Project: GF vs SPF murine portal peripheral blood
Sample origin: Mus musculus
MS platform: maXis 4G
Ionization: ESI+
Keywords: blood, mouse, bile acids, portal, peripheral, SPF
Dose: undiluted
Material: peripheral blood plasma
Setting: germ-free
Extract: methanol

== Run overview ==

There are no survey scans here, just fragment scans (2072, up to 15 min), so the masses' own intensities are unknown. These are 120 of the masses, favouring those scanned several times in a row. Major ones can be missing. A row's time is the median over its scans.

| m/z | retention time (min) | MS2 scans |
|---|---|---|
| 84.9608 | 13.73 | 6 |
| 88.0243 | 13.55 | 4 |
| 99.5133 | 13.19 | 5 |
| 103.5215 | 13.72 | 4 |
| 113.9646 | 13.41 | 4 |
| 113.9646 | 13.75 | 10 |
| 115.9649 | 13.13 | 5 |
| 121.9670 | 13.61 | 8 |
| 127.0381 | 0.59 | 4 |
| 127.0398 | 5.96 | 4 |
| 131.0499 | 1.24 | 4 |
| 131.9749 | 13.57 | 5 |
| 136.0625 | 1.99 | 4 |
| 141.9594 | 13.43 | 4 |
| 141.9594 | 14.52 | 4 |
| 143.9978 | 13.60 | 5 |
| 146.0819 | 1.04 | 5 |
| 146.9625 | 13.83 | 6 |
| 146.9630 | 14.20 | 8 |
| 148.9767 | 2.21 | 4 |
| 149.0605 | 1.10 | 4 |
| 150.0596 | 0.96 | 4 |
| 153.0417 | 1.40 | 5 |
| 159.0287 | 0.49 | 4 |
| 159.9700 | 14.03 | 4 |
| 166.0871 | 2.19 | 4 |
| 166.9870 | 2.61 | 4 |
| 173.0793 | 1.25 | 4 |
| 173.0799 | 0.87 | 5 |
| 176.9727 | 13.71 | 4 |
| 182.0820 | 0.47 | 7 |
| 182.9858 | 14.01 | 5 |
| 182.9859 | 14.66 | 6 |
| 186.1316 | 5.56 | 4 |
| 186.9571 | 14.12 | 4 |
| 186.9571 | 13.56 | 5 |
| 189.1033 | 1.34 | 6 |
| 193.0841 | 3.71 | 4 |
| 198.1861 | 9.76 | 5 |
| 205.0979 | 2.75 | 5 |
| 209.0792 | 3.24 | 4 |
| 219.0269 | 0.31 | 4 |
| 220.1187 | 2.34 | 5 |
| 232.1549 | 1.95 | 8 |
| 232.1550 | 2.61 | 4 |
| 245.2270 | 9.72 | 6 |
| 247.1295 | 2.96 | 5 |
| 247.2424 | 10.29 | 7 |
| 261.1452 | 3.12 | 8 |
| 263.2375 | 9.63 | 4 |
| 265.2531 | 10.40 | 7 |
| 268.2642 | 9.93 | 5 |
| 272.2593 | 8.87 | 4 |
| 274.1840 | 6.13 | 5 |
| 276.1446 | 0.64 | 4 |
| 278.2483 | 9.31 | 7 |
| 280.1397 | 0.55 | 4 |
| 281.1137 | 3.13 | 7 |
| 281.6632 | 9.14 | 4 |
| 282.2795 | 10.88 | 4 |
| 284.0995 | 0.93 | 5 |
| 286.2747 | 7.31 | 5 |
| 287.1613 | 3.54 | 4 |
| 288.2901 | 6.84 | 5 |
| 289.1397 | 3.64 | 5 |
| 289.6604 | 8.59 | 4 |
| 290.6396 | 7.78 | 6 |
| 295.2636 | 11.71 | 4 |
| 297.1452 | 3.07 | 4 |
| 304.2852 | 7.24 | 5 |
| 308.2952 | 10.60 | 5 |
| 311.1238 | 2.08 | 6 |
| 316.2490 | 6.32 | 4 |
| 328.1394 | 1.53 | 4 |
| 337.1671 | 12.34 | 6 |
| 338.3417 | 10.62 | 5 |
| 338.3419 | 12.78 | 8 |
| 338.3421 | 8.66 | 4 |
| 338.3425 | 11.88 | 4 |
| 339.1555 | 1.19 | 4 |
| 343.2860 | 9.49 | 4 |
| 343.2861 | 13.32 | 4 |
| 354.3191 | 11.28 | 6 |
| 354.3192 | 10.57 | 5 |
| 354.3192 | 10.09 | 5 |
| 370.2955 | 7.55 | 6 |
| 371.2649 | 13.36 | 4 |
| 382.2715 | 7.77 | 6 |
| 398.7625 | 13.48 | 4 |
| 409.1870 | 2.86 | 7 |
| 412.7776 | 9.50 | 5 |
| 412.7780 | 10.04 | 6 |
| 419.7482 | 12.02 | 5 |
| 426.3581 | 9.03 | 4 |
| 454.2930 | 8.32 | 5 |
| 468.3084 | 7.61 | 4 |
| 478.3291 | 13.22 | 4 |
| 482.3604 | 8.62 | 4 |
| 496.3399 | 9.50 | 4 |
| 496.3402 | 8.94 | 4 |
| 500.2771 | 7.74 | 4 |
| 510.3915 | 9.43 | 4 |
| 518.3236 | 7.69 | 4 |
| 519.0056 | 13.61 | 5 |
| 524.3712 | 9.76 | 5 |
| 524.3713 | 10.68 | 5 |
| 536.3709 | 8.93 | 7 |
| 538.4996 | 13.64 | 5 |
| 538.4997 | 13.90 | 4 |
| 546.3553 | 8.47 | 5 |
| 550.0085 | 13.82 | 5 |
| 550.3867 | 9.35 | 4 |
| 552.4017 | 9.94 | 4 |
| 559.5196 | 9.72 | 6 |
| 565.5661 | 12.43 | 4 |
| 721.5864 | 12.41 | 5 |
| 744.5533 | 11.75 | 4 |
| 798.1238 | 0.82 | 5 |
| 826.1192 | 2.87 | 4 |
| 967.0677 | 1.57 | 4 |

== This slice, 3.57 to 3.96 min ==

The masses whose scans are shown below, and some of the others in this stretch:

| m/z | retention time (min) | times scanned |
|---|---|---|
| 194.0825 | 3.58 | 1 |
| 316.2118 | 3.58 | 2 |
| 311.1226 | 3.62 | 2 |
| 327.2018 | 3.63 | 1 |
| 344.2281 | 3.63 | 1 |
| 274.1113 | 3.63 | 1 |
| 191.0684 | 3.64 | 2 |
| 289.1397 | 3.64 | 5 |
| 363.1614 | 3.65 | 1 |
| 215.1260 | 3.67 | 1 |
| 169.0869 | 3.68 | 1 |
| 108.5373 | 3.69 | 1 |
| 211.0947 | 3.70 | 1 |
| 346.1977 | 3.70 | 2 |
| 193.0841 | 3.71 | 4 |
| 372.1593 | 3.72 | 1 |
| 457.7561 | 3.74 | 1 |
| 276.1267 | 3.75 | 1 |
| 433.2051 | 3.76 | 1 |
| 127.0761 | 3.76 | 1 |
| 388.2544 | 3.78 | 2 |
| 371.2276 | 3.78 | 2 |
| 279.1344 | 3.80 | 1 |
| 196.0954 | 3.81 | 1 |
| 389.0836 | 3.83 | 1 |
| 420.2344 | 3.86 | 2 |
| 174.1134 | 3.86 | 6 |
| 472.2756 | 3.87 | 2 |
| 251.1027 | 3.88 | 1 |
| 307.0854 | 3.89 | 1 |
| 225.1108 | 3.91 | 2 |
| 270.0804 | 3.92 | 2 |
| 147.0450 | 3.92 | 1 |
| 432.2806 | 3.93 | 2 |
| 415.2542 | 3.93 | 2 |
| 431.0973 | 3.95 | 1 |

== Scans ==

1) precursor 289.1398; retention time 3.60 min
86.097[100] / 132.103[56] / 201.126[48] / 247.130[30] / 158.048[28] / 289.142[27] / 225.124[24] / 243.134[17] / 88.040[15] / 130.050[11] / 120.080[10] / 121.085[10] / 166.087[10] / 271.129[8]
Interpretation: Likely formula C12H20N2O6 ([M+H]+, ion C12H21N2O6+). Likely class: Carboxylic acids and derivatives.
Peaks: 289.142 C12H21N2O6+ (precursor); 271.129 C12H19N2O5+ (loss of H2O); 247.130 C10H19N2O5+ (loss of C2H2O); 243.134 C11H19N2O4+ (loss of CH2O2); 225.124 C11H17N2O3+ (loss of CH2O2 + H2O); 166.087 C9H12NO2+; 158.048 C9H6N2O+•; 132.103 C6H14NO2+; 130.050 C5H8NO3+; 88.040 C3H6NO2+; 86.097 C5H12N+

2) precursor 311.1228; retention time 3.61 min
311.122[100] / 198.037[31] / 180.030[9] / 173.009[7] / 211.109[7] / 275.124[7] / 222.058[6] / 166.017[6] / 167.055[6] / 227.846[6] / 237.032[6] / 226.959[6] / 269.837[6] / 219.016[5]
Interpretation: Elutes with scan 1, and the two masses fit one molecule, C12H20N2O6, as [M+H]+ there and [M+Na]+ here. The ion is then C12H20N2NaO6+.

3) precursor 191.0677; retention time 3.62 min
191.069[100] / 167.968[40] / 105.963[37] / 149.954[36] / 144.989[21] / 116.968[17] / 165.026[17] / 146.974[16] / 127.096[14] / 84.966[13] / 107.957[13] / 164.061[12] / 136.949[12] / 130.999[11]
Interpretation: Composition C9H12NaO3+; not identified further. Another ion of the same compound would help confirm this. Much of the strong signal is not assigned to this ion.

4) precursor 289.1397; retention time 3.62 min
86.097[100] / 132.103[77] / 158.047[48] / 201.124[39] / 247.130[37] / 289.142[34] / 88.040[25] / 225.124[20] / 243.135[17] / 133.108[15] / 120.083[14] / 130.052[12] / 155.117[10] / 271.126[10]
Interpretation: Likely formula C12H20N2O6 ([M+H]+, ion C12H21N2O6+). Likely class: Carboxylic acids and derivatives.
Peaks: 289.142 C12H21N2O6+ (precursor); 247.130 C10H19N2O5+ (loss of C2H2O); 243.135 C11H19N2O4+ (loss of CH2O2); 225.124 C11H17N2O3+ (loss of CH2O2 + H2O); 201.124 C9H17N2O3+ (loss of C3H4O3); 158.047 C6H8NO4+; 132.103 C6H14NO2+; 88.040 C3H6NO2+; 86.097 C5H12N+

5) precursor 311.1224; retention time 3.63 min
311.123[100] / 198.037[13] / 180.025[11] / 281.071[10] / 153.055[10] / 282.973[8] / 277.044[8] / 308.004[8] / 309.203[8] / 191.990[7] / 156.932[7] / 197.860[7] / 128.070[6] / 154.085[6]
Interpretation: Elutes with scan 1, and the two masses fit one molecule, C12H20N2O6, as [M+H]+ there and [M+Na]+ here. So this ion is probably C12H20N2NaO6+.

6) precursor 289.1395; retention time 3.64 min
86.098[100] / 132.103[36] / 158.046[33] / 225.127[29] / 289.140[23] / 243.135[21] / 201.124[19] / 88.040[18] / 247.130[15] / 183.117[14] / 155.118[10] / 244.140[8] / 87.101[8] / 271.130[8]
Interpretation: Likely formula C12H20N2O6 ([M+H]+, ion C12H21N2O6+). Likely class: Carboxylic acids and derivatives. This scan alone may not settle the call.
Peaks: 289.140 C12H21N2O6+ (precursor); 271.130 C12H19N2O5+ (loss of H2O); 247.130 C10H19N2O5+ (loss of C2H2O); 243.135 C11H19N2O4+ (loss of CH2O2); 201.124 C9H17N2O3+ (loss of C3H4O3); 158.046 C6H8NO4+; 132.103 C6H14NO2+; 88.040 C3H6NO2+

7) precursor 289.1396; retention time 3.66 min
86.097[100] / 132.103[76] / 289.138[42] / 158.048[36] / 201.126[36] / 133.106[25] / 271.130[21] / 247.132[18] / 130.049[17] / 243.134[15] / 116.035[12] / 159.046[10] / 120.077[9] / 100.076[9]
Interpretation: Likely formula C12H20N2O6 ([M+H]+, ion C12H21N2O6+). Likely class: Carboxylic acids and derivatives.
Peaks: 289.138 C12H21N2O6+ (precursor); 271.130 C12H19N2O5+ (loss of H2O); 159.046 C10H7O2+; 158.048 C9H6N2O+•; 132.103 C6H14NO2+; 116.035 C4H6NO3+; 100.076 C5H10NO+; 86.097 C5H12N+

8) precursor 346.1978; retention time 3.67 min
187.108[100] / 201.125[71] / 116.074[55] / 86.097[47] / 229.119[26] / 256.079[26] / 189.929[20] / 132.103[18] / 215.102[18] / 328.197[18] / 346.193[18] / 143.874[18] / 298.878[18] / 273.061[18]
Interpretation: Tentative composition C15H28N3O6+. Much of the strong signal is not assigned to this ion.

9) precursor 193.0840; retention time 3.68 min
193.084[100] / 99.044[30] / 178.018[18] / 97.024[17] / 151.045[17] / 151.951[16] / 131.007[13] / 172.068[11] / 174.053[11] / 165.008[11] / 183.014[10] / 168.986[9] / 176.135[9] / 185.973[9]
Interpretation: Likely inorganic or metal-containing ion. This scan alone may not settle the call.

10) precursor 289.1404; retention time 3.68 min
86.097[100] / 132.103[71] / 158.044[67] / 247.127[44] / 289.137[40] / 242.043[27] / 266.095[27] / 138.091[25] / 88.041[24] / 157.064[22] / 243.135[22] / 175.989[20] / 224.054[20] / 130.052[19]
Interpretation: Tentative composition C12H21N2O6+. This scan alone may not settle the call.

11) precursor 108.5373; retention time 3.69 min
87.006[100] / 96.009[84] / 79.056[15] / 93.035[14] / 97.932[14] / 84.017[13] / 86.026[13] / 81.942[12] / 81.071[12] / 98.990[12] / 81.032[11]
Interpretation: Not annotated.

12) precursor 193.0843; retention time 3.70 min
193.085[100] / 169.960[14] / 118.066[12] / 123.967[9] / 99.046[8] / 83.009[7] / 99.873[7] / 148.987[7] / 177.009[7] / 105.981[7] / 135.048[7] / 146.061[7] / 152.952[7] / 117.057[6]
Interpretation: Likely inorganic or metal-containing ion. This scan alone may not settle the call.

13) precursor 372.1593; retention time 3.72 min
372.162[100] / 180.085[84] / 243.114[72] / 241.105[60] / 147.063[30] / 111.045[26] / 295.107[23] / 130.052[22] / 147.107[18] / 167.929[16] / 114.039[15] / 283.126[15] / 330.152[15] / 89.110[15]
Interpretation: Losses from the precursor: C2H2O to 330.152. By mass alone: 111.045 C6H7O2+.

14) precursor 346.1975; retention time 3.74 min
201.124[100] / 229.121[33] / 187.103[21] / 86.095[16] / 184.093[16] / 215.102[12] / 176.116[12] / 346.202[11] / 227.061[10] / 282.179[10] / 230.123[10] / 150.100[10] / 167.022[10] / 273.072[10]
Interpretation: Tentative composition C15H28N3O6+.
Chance of each structure for C15H27N3O6 [M+H]+: Leu-Asp-Val, CC(C)CC(N)C(=O)NC(CC(=O)O)C(=O)NC(C(=O)O)C(C)C (22%); Asp-Leu-Val, CC(C)CC(NC(=O)C(N)CC(=O)O)C(=O)NC(C(=O)O)C(C)C (6%); Asp-Ile-Val, CCC(C)C(NC(=O)C(N)CC(=O)O)C(=O)NC(C(=O)O)C(C)C (4%); something else (68%)
Peaks: 346.202 C15H28N3O6+ (precursor); 229.121 C13H15N3O+•; 201.124 C9H17N2O3+; 184.093 C4H14N3O5+

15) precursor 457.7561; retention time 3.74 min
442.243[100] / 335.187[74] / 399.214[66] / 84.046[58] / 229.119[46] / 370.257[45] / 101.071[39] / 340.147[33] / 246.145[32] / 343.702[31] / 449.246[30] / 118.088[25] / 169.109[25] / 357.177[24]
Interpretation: By mass alone: 169.109 C7H13N4O+, 101.071 C4H9N2O+.

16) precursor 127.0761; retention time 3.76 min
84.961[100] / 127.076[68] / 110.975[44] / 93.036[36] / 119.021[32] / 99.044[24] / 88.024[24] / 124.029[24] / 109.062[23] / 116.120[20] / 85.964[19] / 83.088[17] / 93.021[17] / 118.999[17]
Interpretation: Tentative composition C7H11O2+. May be an in-source fragment. Much of the strong signal is not assigned to this ion.

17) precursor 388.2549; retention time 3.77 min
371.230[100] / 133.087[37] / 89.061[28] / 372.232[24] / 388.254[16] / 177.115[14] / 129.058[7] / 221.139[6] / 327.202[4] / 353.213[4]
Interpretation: Likely Octaethylene glycol, OCCOCCOCCOCCOCCOCCOCCOCCO (C16H34O9, [M+NH4]+). Likely class: Organooxygen compounds.
Chance of each structure for C16H34O9 [M+NH4]+: Octaethylene glycol, OCCOCCOCCOCCOCCOCCOCCOCCO (87%); something else (13%)
Peaks: 388.254 C16H38NO9+ (precursor); 371.230 C16H35O9+ (loss of NH3); 327.202 C14H31O8+ (*OCCOCCOCCOCCOCCOCCOCCO); 177.115 C11H15NO+•; 133.087 C6H13O3+ (*CCOCCOCCO); 89.061 C4H9O2+ (*CCOCCO)

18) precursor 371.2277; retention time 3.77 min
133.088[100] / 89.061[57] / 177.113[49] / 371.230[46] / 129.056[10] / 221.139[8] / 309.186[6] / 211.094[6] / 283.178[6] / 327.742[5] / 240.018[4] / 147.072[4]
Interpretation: Elutes with scan 17, and together they fit one molecule, C16H34O9, as [M+NH4]+ there and [M+H]+ here. The ion is then C16H35O9+.
Peaks: 371.230 C16H35O9+ (precursor); 283.178 C12H27O7+ (loss of C4H8O2); 221.139 C10H21O5+; 177.113 C8H17O4+; 133.088 C6H13O3+; 129.056 C6H9O3+

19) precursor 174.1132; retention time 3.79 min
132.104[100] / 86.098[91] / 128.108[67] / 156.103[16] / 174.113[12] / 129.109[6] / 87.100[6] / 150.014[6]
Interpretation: N-acetyl-l-leucine, C8H15NO3, [M+H]+, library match (level 2). SMILES CC(=O)NC(CC(C)C)C(=O)O A positional isomer or stereoisomer could give the same spectrum. Class: Organic acids and derivatives / Carboxylic acids and derivatives.
Peaks: 174.113 C8H16NO3+ (precursor); 156.103 C8H14NO2+ (loss of H2O); 132.104 C6H14NO2+ (loss of C2H2O); 128.108 C7H14NO+ (loss of CH2O2); 86.098 C5H12N+ (loss of C3H4O3)

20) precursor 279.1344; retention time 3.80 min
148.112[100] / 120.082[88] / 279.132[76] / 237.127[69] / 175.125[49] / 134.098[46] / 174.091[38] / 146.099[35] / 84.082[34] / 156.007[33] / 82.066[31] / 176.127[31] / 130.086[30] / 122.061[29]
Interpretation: By mass alone: 134.098 C9H12N+, 122.061 C7H8NO+, 84.082 C5H10N+, 82.066 C5H8N+. Commonly read as 84.082 (lysine or pipecolate immonium), though other structures fit.

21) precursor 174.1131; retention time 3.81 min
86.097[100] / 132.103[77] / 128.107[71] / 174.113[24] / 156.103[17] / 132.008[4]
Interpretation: N-acetyl-l-leucine, C8H15NO3, [M+H]+, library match (level 2). SMILES CC(=O)NC(CC(C)C)C(=O)O Isomers are not excluded. Belongs to Organic acids and derivatives > Carboxylic acids and derivatives.
Peaks: 174.113 C8H16NO3+ (precursor); 156.103 C8H14NO2+ (loss of H2O); 132.103 C6H14NO2+ (loss of C2H2O); 128.107 C7H14NO+ (loss of CH2O2); 86.097 C5H12N+ (loss of C3H4O3)

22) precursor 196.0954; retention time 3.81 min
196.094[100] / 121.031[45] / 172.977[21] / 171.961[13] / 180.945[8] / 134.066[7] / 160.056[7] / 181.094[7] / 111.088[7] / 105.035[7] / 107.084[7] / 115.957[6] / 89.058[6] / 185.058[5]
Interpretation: Comes out with scan 19, and the two masses fit one molecule, C8H15NO3, as [M+H]+ there and [M+Na]+ here. So this ion is probably C8H15NNaO3+.

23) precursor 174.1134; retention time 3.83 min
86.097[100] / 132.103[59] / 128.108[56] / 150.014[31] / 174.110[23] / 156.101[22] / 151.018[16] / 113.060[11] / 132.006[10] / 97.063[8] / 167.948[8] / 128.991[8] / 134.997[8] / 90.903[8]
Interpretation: Likely formula C8H15NO3 ([M+H]+, ion C8H16NO3+). Likely class: Carboxylic acids and derivatives.
Chance of each structure for C8H15NO3 [M+H]+: N-acetyl-l-leucine, CC(=O)NC(CC(C)C)C(=O)O (18%); N-Acetyl-allo-isoleucine, CCC(C)C(NC(C)=O)C(=O)O (12%); N-acetyl-d-norleucine, CCCCC(NC(C)=O)C(=O)O (10%); something else (60%)
Peaks: 132.103 C6H14NO2+ (loss of C2H2O); 128.108 C7H14NO+ (loss of CH2O2); 113.060 C6H9O2+ (loss of C2H7NO); 86.097 C5H12N+ (loss of C3H4O3)

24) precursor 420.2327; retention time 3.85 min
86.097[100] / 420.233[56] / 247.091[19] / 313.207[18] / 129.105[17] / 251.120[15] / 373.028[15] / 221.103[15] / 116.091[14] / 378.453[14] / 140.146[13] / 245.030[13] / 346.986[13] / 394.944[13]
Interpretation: By mass alone: 86.097 C5H12N+. Commonly read as 86.097 (leucine or isoleucine immonium), though other structures fit.

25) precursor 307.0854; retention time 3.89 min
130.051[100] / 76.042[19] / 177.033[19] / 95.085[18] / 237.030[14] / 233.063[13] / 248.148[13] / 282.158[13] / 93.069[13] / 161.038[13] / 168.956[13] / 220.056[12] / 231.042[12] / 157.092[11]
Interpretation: By mass alone: 95.085 C7H11+.

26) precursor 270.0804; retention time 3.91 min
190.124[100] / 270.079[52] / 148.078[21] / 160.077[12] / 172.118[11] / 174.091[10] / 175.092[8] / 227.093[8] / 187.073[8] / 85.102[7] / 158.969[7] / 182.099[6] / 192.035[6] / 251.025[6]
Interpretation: Losses from the precursor: SO3 to 190.124. By mass alone: 85.102 C6H13+.

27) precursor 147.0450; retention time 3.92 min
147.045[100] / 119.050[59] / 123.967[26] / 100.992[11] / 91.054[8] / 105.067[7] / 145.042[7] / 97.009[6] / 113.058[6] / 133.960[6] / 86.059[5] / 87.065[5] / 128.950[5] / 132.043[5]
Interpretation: Losses from the precursor: CO to 119.050. By mass alone: 91.054 C7H7+.

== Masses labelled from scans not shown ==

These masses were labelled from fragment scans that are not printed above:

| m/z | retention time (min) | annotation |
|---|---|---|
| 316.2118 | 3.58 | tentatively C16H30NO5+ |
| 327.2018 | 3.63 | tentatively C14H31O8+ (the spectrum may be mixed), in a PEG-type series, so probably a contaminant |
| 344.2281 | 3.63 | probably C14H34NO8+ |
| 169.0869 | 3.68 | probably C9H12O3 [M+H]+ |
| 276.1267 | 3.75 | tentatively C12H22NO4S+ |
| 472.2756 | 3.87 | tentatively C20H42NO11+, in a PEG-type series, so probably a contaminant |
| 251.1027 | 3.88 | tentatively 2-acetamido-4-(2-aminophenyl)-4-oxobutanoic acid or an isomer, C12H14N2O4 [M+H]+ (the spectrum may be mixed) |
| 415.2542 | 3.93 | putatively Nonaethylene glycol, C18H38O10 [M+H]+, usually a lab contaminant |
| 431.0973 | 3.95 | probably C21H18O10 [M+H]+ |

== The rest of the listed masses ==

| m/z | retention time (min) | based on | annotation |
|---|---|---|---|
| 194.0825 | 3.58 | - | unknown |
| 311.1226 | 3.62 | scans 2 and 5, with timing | probably [M+Na]+ of the molecule that gives 289.1397 (C12H20N2O6) |
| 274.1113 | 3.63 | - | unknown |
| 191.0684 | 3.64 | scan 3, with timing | probably [M+Na]+ of the molecule that gives 169.0869 (C9H12O3) |
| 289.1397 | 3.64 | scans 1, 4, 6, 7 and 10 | probably C12H20N2O6 [M+H]+ |
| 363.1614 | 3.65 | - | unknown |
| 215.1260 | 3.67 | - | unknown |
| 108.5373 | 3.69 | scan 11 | unknown |
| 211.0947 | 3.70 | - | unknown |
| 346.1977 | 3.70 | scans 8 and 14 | tentatively C15H28N3O6+ (the spectrum may be mixed) |
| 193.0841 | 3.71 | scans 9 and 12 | probably an inorganic or metal-containing ion |
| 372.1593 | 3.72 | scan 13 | unknown |
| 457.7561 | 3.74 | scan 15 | unknown |
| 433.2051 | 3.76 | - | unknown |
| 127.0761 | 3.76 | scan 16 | tentatively C7H11O2+ (the spectrum may be mixed) |
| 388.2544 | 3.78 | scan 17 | likely Octaethylene glycol, C16H34O9 [M+NH4]+, usually a lab contaminant |
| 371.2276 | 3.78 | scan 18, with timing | probably [M+H]+ of the molecule that gives 388.2544 (likely Octaethylene glycol), usually a lab contaminant |
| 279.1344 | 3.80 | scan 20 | unknown |
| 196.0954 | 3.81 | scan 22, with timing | probably [M+Na]+ of the molecule that gives 174.1134 (putatively N-acetyl-l-leucine or an isomer) |
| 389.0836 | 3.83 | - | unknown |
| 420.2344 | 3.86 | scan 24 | unknown |
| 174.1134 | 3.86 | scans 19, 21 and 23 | putatively N-acetyl-l-leucine or an isomer, C8H15NO3 [M+H]+ |
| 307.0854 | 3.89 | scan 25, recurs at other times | unknown (perhaps background, or a peak's tail) |
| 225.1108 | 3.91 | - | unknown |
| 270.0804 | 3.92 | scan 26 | unknown |
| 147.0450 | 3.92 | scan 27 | unknown |
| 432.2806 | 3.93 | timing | probably [M+NH4]+ of the molecule that gives 415.2542 (putatively Nonaethylene glycol), usually a lab contaminant |

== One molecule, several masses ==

- At 3.64 min, 2 masses probably come from one molecule, C12H20N2O6: 289.1397 [M+H]+ and 311.1226 [M+Na]+.
- At 3.68 min, 2 masses probably come from one molecule, C9H12O3: 169.0869 [M+H]+ and 191.0684 [M+Na]+.
- At 3.78 min, 2 masses probably come from one molecule, likely Octaethylene glycol (C16H34O9), usually a lab contaminant: 388.2544 [M+NH4]+ and 371.2276 [M+H]+.
- At 3.86 min, 2 masses probably come from one molecule, putatively N-acetyl-l-leucine or an isomer (C8H15NO3): 174.1134 [M+H]+ and 196.0954 [M+Na]+.
- At 3.93 min, 2 masses probably come from one molecule, putatively Nonaethylene glycol (C18H38O10), usually a lab contaminant: 415.2542 [M+H]+ and 432.2806 [M+NH4]+.